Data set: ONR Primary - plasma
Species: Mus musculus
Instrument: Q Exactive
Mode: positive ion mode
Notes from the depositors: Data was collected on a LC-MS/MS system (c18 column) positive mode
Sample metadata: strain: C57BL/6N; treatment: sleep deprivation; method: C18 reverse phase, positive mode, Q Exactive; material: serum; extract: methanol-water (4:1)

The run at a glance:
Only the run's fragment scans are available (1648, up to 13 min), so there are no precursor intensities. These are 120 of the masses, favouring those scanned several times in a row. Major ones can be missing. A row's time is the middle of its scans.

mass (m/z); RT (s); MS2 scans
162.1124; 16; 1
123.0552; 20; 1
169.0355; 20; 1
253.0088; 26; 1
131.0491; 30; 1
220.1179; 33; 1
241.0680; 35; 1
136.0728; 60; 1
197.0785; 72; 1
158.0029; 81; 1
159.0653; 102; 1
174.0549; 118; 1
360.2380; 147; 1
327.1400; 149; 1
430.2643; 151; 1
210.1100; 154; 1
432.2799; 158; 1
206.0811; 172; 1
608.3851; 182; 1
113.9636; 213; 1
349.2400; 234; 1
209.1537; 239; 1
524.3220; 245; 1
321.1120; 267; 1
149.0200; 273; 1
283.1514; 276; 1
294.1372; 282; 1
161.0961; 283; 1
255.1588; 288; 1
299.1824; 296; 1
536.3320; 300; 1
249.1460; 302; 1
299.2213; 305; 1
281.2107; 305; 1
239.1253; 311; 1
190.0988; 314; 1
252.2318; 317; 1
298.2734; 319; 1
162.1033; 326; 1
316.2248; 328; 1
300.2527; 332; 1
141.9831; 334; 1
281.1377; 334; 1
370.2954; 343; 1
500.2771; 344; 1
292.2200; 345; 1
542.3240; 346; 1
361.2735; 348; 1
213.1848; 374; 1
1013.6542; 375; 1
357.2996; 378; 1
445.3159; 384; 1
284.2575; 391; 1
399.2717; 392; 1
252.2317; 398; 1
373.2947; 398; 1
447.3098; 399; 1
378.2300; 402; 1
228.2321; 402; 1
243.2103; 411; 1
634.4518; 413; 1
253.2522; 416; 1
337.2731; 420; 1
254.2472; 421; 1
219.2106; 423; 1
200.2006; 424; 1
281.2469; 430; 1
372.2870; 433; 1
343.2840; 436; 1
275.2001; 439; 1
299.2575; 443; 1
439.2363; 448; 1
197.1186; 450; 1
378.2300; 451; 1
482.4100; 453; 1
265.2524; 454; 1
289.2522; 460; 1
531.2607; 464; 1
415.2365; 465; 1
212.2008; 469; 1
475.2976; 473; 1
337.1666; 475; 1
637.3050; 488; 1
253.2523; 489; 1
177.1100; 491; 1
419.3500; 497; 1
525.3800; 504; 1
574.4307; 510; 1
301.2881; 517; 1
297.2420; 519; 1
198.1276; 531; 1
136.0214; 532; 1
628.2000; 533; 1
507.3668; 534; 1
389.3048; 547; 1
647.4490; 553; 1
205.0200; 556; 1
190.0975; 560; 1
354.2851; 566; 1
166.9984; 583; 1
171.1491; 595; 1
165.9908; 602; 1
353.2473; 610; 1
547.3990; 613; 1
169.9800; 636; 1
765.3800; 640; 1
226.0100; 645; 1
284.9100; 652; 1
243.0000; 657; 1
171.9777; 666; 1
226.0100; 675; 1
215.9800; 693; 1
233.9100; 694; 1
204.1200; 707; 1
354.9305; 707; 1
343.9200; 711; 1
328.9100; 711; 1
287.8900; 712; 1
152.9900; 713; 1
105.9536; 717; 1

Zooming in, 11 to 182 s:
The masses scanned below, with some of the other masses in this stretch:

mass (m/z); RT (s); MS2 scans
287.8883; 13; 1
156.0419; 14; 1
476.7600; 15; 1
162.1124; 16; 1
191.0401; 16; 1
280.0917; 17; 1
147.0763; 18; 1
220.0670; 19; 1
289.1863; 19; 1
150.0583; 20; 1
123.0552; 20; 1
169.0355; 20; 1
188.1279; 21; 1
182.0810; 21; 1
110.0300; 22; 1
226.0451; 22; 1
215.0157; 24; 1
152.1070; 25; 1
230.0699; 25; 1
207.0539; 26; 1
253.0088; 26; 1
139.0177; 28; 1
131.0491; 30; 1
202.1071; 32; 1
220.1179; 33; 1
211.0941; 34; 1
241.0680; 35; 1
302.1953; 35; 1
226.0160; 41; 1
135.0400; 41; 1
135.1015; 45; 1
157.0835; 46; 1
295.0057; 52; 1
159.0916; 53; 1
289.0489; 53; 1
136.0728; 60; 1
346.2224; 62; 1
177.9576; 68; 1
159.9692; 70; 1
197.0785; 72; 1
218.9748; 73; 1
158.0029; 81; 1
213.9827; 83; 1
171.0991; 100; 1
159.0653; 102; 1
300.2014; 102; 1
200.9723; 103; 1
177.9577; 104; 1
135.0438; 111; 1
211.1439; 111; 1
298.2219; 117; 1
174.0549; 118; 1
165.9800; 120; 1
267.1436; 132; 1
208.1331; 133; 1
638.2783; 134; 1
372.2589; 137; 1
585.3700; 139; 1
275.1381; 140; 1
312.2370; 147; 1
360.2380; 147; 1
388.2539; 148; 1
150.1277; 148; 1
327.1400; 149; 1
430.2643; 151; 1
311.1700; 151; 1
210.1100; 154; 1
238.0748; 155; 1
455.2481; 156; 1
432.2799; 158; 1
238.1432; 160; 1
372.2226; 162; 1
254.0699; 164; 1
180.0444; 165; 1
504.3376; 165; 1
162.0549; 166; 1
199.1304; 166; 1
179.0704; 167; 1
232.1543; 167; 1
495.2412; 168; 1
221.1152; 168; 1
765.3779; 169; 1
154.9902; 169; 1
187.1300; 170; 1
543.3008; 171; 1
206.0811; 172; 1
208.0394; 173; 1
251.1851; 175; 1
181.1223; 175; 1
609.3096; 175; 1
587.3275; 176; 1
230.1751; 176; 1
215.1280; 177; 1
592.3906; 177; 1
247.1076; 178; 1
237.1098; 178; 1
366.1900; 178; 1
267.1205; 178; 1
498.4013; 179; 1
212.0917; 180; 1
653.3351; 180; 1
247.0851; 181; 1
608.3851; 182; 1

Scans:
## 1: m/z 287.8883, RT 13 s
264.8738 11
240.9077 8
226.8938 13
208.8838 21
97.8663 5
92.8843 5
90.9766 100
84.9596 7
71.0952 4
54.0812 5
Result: Likely inorganic or metal-containing ion. Estimated probability 0.65.

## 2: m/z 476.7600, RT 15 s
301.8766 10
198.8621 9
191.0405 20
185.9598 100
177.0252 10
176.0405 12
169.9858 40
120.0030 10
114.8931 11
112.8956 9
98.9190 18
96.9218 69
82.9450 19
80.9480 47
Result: Likely inorganic or metal-containing ion. Estimated probability 0.80.

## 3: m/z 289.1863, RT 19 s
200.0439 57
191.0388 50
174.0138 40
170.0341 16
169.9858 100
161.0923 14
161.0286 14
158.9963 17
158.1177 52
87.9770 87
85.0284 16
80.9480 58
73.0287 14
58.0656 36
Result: Low-mass fragments fit 161.0923 C6H13N2O3+, 158.1177 C8H16NO2+, 85.0284 C4H5O2+, 73.0287 C3H5O2+, 58.0656 C3H8N+.

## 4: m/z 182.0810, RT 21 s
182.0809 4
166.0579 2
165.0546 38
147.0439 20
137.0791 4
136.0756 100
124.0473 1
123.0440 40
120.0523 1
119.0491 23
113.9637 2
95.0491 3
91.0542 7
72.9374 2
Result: Level 2: Tyrosine | C9H11NO3 | [M+H]+ | NC(Cc1ccc(O)cc1)C(=O)O. (Organic acids and derivatives > Carboxylic acids and derivatives).
Peaks: 91.0542: C7H7+ loss of C2H5NO3; 95.0491: C6H7O+ loss of C3H5NO2; 119.0491: C8H7O+ loss of CH5NO2; 123.0440: C7H7O2+ loss of C2H5NO; 136.0756: C8H10NO+ loss of CH2O2; 147.0439: C9H7O2+ loss of H2O + NH3; 165.0546: C9H9O3+ loss of NH3; 182.0809: C9H12NO3+ precursor

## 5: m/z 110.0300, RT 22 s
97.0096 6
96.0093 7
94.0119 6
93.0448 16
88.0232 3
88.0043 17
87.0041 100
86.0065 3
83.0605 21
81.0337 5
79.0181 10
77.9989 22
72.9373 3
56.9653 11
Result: Unknown.

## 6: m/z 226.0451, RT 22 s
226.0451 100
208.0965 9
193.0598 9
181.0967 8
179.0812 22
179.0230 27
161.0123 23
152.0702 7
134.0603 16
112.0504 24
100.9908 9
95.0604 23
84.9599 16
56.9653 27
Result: Elutes with scan 4, and the two masses fit one molecule, C9H11NO3, as [M+H]+ there and [M+2Na-H]+ here. Going by this scan only: Low-mass fragments fit 112.0504 C4H6N3O+, 95.0604 C5H7N2+.

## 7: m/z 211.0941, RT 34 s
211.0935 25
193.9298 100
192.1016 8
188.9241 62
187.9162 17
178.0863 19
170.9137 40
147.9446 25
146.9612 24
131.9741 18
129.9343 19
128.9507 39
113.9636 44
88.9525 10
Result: Best ion formula, uncertain: C9H16NaO4+. This ion alone may not settle the call. Much of the strong signal is not assigned to this ion.

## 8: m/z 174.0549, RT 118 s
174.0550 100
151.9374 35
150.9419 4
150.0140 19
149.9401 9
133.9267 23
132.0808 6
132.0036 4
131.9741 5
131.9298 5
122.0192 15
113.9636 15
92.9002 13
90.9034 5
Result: Best ion formula, uncertain: C10H8NO2+. This spectrum alone may not be enough to confirm it.

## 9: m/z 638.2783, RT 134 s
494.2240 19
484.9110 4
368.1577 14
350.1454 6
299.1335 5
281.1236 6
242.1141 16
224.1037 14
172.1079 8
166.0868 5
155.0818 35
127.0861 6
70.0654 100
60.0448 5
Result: Likely formula C27H39N7O11 ([M+H]+, ion C27H40N7O11+). Estimated probability 0.89. Likely class: Polypeptides.
Peaks: 60.0448: C2H6NO+; 70.0654: C4H8N+; 127.0861: C6H11N2O+; 155.0818: C7H11N2O2+; 166.0868: C9H12NO2+; 172.1079: C7H14N3O2+; 224.1037: C10H14N3O3+; 299.1335: C11H23O9+; 494.2240: C22H32N5O8+

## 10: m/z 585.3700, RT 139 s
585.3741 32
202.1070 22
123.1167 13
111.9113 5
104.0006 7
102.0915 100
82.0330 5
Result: Low-mass fragments fit 123.1167 C9H15+, 102.0915 C5H12NO+.

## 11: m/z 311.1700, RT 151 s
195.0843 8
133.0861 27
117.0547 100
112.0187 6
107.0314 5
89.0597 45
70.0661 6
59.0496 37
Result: Tentatively COC(=O)COCCOCCOCCOCCOCCO (C13H26O8, [M+H]+). Estimated probability 0.61. Likely class: Carboxylic acids and derivatives.
Peaks: 59.0496: C3H7O+; 89.0597: C4H9O2+; 117.0547: C5H9O3+; 133.0861: C6H13O3+
Structure candidates for C13H26O8 [M+H]+, most likely first: COC(=O)COCCOCCOCCOCCOCCO: 61%; not listed: 39%

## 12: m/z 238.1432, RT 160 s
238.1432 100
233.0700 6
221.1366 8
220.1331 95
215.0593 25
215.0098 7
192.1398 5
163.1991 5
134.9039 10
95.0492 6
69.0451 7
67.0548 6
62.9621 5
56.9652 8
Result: Best ion formula, uncertain: C13H20NO3+. Estimated probability 0.76.
Peaks: 67.0548: C5H7+; 95.0492: C6H7O+; 220.1331: C13H18NO2+ loss of H2O; 238.1432: C13H20NO3+ precursor

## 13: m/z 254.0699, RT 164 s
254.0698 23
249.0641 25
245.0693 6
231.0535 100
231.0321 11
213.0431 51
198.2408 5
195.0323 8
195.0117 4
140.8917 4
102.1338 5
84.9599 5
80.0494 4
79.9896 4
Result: Likely metal adduct ion. Estimated probability 0.73.

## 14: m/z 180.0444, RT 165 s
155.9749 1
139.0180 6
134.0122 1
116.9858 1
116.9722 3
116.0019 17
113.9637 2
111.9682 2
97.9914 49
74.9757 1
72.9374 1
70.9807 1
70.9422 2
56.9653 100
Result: Probably not a sample metabolite as such: calcium adduct ion, CaC6H10N3O+. Estimated probability 0.94.

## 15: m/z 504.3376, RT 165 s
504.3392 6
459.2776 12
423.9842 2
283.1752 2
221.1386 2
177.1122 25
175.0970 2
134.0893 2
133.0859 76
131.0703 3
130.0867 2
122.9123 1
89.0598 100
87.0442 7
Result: Tentatively CCOCCOCCOCCOCCOCCOCCOCCOCCOCCOCCO (C22H46O11, [M+NH4]+). Estimated probability 0.64. Likely class: Organooxygen compounds.
Peaks: 87.0442: C4H7O2+; 89.0598: C4H9O2+; 133.0859: C6H13O3+; 177.1122: C8H17O4+; 504.3392: C22H50NO11+ precursor
Structure candidates for C22H46O11 [M+NH4]+, most likely first: CCOCCOCCOCCOCCOCCOCCOCCOCCOCCOCCO: 64%; OCCOCCOCCOCCOCCCCOCCOCCOCCOCCOCCO: 3%; not listed: 33%

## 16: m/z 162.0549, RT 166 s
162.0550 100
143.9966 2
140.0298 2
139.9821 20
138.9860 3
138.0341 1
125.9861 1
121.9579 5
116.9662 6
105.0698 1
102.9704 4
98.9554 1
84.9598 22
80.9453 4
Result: Probably not a sample metabolite as such: magnesium adduct ion, MgC3H12N3OS+. Estimated probability 0.56.

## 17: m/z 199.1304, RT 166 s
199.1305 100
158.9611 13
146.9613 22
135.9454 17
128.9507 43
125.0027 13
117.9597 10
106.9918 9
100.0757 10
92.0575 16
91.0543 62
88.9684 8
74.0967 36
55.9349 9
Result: Best ion formula, uncertain: C14H16N+. What was isolated is the M+1 isotope of that ion.

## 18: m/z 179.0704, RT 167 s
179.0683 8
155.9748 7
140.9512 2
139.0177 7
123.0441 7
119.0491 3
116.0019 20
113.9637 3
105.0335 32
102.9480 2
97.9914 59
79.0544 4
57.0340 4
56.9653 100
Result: Best ion formula, uncertain: C10H11O3+. This spectrum alone may not be enough to confirm it. Much of the strong signal is not assigned to this ion.

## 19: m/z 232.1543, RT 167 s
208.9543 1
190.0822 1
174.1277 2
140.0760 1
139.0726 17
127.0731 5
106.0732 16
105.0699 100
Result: Best ion formula, uncertain: C11H22NO4+. This ion alone may not settle the call. Estimated probability 0.87.
Peaks: 105.0699: C8H9+

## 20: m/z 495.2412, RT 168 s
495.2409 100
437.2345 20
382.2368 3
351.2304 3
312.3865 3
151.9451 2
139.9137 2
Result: Best ion formula, uncertain: C20H40NaO12+. A better scan would help confirm this. Estimated probability 0.70.
Peaks: 437.2345: C18H38NaO10+ loss of C2H2O2; 495.2409: C20H40NaO12+ precursor

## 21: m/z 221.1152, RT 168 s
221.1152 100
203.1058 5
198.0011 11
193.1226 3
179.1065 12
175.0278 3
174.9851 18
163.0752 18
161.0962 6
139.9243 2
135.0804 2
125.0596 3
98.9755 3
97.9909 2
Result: Mass differences fit H2O to 203.1058. Low-mass fragments fit 135.0804 C9H11O+, 125.0596 C7H9O2+.

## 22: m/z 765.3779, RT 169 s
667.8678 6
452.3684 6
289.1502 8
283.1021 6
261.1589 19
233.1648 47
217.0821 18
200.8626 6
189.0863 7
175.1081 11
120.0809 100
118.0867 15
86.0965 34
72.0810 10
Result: Likely formula C34H52N8O12 ([M+H]+, ion C34H53N8O12+). Estimated probability 0.84.
Peaks: 72.0810: C4H10N+; 86.0965: C5H12N+; 118.0867: C5H12NO2+; 120.0809: C8H10N+; 175.1081: C7H15N2O3+; 189.0863: C7H13N2O4+; 217.0821: C8H13N2O5+; 233.1648: C14H21N2O+; 261.1589: C15H21N2O2+; 283.1021: C10H19O9+; 289.1502: C11H21N4O5+

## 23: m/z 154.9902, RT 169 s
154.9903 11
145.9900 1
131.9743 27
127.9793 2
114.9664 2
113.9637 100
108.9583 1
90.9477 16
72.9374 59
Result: Likely inorganic or metal-containing ion. Estimated probability 0.80.

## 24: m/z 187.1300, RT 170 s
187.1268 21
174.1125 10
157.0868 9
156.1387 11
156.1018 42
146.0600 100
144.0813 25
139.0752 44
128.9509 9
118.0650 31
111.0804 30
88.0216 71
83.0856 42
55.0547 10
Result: Low-mass fragments fit 156.1018 C8H14NO2+, 111.0804 C7H11O+.

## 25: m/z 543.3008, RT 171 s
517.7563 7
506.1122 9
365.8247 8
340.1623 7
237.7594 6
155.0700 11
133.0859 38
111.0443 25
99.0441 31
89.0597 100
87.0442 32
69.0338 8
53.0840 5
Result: Likely formula C24H46O13 ([M+H]+, ion C24H47O13+). Estimated probability 0.88.
Peaks: 69.0338: C4H5O+; 87.0442: C4H7O2+; 89.0597: C4H9O2+; 99.0441: C5H7O2+; 111.0443: C6H7O2+; 133.0859: C6H13O3+; 155.0700: C8H11O3+
Structure candidates for C24H46O13 [M+H]+, most likely first: OCCOCCOCCOCCOCCOC1COC2C(OCCOCCOCCOCCO)COC12 (in silico): 9%; O=C(O)CCCCC(=O)OCCOCCOCCOCCOCCOCCOCCOCCOCCO: 4%; not listed: 87%

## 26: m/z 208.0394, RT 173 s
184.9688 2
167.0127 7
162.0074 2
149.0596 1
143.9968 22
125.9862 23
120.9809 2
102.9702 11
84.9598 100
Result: Probably not a sample metabolite as such: calcium adduct ion, CaC7H10N3O2+. Estimated probability 0.80.

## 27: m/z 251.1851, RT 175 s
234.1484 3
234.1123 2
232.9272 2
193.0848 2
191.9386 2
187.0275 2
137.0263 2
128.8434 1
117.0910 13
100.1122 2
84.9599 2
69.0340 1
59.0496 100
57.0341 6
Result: Tentatively Tetrapropylene glycol, CC(O)COC(C)COC(C)COC(C)CO (C12H26O5, [M+H]+). Estimated probability 0.52. Likely class: Organooxygen compounds.
Peaks: 57.0341: C3H5O+; 59.0496: C3H7O+; 117.0910: C6H13O2+
Structure candidates for C12H26O5 [M+H]+, most likely first: Tetrapropylene glycol, CC(O)COC(C)COC(C)COC(C)CO: 52%; CC(O)COCC(C)OC(C)COCC(C)O: 7%; 1-[2-[2-(2-hydroxypropoxy)propoxy]propoxy]propan-2-ol, CC(O)COCC(C)OCC(C)OCC(C)O: 6%; 3-[3-[3-(3-hydroxypropoxy)propoxy]propoxy]propan-1-ol, OCCCOCCCOCCCOCCCO: 4%; not listed: 31%

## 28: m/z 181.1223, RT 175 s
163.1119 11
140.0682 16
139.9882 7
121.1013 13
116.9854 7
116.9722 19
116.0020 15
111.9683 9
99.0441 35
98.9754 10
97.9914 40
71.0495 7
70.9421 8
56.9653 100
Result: Composition C11H17O2+; not identified further. A better scan would help confirm this. Much of the strong signal is not assigned to this ion.

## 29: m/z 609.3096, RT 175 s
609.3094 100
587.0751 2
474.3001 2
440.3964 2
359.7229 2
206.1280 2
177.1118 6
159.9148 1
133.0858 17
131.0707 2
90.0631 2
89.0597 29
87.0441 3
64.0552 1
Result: Likely formula C26H50O14 ([M+Na]+, ion C26H50NaO14+). This ion alone may not settle the call. Estimated probability 0.83.
Peaks: 87.0441: C4H7O2+; 89.0597: C4H9O2+; 131.0707: C6H11O3+; 133.0858: C6H13O3+; 177.1118: C8H17O4+; 609.3094: C26H50NaO14+ precursor

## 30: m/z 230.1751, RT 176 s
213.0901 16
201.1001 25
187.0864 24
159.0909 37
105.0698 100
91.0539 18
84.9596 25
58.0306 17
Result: Best ion formula, uncertain: C12H24NO3+.

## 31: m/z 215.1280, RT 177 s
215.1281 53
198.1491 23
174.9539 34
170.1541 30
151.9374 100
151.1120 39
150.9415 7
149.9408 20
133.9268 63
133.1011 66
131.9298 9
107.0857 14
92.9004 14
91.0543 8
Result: Best ion formula, uncertain: C11H19O4+. Much of the strong signal is not assigned to this ion.

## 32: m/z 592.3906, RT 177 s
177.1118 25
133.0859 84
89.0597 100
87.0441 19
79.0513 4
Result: Likely formula C26H54O13 ([M+NH4]+, ion C26H58NO13+). Estimated probability 0.82. Likely class: Organooxygen compounds.
Peaks: 87.0441: C4H7O2+; 89.0597: C4H9O2+; 133.0859: C6H13O3+; 177.1118: C8H17O4+
Structure candidates for C26H54O13 [M+NH4]+, most likely first: CCOCCOCCOCCOCCOCCOCCOCCOCCOCCOCCOCCOCCO: 16%; OCCOCCOCCOCCOCCOCCCCOCCOCCOCCOCCOCCOCCO: 9%; not listed: 75%

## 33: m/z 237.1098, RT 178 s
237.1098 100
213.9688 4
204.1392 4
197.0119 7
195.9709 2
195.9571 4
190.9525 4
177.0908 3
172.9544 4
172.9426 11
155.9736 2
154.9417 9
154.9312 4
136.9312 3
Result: Best ion formula, uncertain: C11H18NaO4+. This ion alone may not settle the call.

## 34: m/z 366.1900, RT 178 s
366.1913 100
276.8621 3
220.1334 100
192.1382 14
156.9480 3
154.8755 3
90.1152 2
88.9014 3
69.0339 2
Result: Best ion formula, uncertain: C19H28NO6+. A better scan would help confirm this. Estimated probability 0.86.
Peaks: 192.1382: C12H18NO+; 220.1334: C13H18NO2+; 366.1913: C19H28NO6+ precursor

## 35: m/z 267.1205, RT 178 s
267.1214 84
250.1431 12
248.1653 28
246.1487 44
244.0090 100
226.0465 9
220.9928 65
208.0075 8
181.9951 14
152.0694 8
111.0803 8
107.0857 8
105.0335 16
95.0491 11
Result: Composition C12H20NaO5+; not identified further. This ion alone may not settle the call. Much of the strong signal is not assigned to this ion.

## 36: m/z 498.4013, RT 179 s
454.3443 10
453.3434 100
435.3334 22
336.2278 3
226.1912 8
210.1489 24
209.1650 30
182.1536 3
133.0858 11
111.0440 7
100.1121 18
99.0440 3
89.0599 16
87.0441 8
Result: Best ion formula, uncertain: C26H52N5O4+. Estimated probability 0.59.
Peaks: 87.0441: C4H7O2+; 100.1121: C6H14N+; 111.0440: C6H7O2+; 209.1650: C12H21N2O+; 210.1489: C12H20NO2+; 226.1912: C12H24N3O+; 435.3334: C24H43N4O3+; 453.3434: C24H45N4O4+ loss of C2H7N
Structure candidates for C26H48N4O4 [M+NH4]+, most likely first: O=C1CCCCCCC(=O)NCCCCCCNC(=O)CCCCC(=O)NCCCCCCN1 (in silico): 17%; not listed: 83%

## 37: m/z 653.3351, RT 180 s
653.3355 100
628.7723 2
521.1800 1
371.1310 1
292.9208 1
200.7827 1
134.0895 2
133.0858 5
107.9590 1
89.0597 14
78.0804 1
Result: Likely formula C28H54O15 ([M+Na]+, ion C28H54NaO15+). This ion alone may not settle the call. Estimated probability 0.80.
Peaks: 89.0597: C4H9O2+; 133.0858: C6H13O3+; 653.3355: C28H54NaO15+ precursor

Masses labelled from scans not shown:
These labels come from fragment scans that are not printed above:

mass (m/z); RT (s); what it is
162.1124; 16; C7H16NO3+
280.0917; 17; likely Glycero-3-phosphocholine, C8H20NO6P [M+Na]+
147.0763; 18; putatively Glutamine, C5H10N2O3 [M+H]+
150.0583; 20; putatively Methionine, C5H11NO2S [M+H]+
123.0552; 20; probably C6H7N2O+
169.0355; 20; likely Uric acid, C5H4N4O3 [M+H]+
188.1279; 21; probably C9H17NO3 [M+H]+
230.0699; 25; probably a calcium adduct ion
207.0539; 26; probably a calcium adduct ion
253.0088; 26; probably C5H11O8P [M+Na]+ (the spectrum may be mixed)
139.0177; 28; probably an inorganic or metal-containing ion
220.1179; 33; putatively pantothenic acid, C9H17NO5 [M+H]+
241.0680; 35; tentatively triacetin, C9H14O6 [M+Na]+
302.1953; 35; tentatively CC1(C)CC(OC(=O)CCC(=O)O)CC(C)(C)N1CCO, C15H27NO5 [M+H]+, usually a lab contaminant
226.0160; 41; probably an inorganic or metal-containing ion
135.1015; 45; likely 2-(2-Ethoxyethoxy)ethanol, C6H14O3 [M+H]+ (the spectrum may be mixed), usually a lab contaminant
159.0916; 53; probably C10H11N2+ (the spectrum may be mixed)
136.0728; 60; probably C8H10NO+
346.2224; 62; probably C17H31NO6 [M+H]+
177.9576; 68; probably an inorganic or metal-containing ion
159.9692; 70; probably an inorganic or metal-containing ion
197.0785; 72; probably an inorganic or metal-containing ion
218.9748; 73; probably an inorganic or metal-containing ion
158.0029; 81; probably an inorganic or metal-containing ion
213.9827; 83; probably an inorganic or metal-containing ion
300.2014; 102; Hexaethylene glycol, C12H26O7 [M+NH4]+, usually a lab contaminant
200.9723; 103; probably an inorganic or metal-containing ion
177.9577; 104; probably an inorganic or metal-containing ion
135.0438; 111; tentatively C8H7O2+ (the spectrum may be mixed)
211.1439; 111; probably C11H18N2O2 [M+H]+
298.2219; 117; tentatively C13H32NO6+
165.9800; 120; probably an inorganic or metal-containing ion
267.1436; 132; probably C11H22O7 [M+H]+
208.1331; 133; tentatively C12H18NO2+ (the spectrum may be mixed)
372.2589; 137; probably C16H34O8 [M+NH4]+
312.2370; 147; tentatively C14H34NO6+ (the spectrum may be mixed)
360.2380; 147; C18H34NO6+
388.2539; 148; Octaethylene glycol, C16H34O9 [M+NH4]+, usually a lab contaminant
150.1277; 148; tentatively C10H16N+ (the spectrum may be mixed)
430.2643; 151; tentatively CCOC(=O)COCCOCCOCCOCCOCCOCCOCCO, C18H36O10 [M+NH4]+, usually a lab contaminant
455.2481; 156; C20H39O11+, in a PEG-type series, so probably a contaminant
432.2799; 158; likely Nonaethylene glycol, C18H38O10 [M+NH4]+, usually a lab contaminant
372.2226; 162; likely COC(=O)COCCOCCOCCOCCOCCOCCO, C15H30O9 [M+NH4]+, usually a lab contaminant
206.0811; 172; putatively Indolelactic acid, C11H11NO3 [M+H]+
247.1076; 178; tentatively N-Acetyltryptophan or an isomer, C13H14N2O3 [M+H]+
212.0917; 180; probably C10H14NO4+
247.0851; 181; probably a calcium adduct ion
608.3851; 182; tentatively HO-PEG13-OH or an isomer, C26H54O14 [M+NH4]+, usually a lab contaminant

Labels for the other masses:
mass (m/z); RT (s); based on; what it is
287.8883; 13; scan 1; probably an inorganic or metal-containing ion
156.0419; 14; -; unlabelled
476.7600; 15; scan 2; probably an inorganic or metal-containing ion
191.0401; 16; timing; probably [M+2Na-H]+ of the molecule that gives 147.0763 (putatively Glutamine)
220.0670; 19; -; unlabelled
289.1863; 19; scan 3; unlabelled
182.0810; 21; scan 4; putatively Tyrosine, C9H11NO3 [M+H]+
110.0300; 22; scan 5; unlabelled
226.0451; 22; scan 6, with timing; probably [M+2Na-H]+ of the molecule that gives 182.0810 (putatively Tyrosine)
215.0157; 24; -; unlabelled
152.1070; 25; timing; probably [M+H-2H2O]+ of the molecule that gives 188.1279 (C9H17NO3)
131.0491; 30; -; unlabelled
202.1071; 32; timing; probably [M+H-H2O]+ of the molecule that gives 220.1179 (putatively pantothenic acid)
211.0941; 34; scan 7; tentatively C9H16NaO4+ (the spectrum may be mixed)
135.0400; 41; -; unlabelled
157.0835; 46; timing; probably [M+Na]+ of the molecule that gives 135.1015 (likely 2-(2-Ethoxyethoxy)ethanol), usually a lab contaminant
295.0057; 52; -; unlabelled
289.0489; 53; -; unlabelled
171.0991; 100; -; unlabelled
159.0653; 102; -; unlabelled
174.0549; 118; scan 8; tentatively C10H8NO2+
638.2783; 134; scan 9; probably C27H39N7O11 [M+H]+
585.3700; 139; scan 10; unlabelled
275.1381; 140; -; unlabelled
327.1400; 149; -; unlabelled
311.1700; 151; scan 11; tentatively COC(=O)COCCOCCOCCOCCOCCO, C13H26O8 [M+H]+, usually a lab contaminant
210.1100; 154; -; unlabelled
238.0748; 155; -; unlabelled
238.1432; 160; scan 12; tentatively C13H20NO3+
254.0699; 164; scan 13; probably a metal adduct ion
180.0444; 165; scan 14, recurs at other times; probably a calcium adduct ion (perhaps background, or a peak's tail)
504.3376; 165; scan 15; tentatively CCOCCOCCOCCOCCOCCOCCOCCOCCOCCOCCO, C22H46O11 [M+NH4]+, usually a lab contaminant
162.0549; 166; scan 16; probably a magnesium adduct ion
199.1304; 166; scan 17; perhaps an isotope peak of C14H16N+
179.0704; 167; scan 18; tentatively C10H11O3+ (the spectrum may be mixed)
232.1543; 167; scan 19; tentatively C11H22NO4+
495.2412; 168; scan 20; tentatively C20H40NaO12+
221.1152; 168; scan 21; unlabelled
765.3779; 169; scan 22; probably C34H52N8O12 [M+H]+
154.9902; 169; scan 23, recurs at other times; probably an inorganic or metal-containing ion (perhaps background, or a peak's tail)
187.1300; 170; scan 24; unlabelled
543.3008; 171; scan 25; probably C24H46O13 [M+H]+, in a PEG-type series, so probably a contaminant
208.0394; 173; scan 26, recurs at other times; probably a calcium adduct ion (perhaps background, or a peak's tail)
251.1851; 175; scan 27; tentatively Tetrapropylene glycol, C12H26O5 [M+H]+, usually a lab contaminant
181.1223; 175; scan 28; probably C11H17O2+ (the spectrum may be mixed)
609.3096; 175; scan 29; probably C26H50O14 [M+Na]+
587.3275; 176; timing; probably [M+H]+ of the molecule that gives 609.3096 (C26H50O14)
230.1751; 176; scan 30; tentatively C12H24NO3+
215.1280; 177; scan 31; tentatively C11H19O4+ (the spectrum may be mixed)
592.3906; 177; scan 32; probably C26H54O13 [M+NH4]+
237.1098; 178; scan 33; tentatively C11H18NaO4+
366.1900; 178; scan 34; tentatively C19H28NO6+
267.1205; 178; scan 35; probably C12H20NaO5+ (the spectrum may be mixed)
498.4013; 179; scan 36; tentatively C26H52N5O4+
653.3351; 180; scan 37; probably C28H54O15 [M+Na]+

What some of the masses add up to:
- At 18 s, 2 masses probably come from one molecule, putatively Glutamine (C5H10N2O3): 147.0763 [M+H]+ and 191.0401 [M+2Na-H]+.
- At 21 s, 2 masses probably come from one molecule, C9H17NO3: 188.1279 [M+H]+ and 152.1070 [M+H-2H2O]+.
- At 21 s, 2 masses probably come from one molecule, putatively Tyrosine (C9H11NO3): 182.0810 [M+H]+ and 226.0451 [M+2Na-H]+.
- At 33 s, 2 masses probably come from one molecule, putatively pantothenic acid (C9H17NO5): 220.1179 [M+H]+ and 202.1071 [M+H-H2O]+.
- At 45 s, 2 masses probably come from one molecule, likely 2-(2-Ethoxyethoxy)ethanol (C6H14O3), usually a lab contaminant: 135.1015 [M+H]+ and 157.0835 [M+Na]+.
- At 175 s, 2 masses probably come from one molecule, C26H50O14: 609.3096 [M+Na]+ and 587.3275 [M+H]+.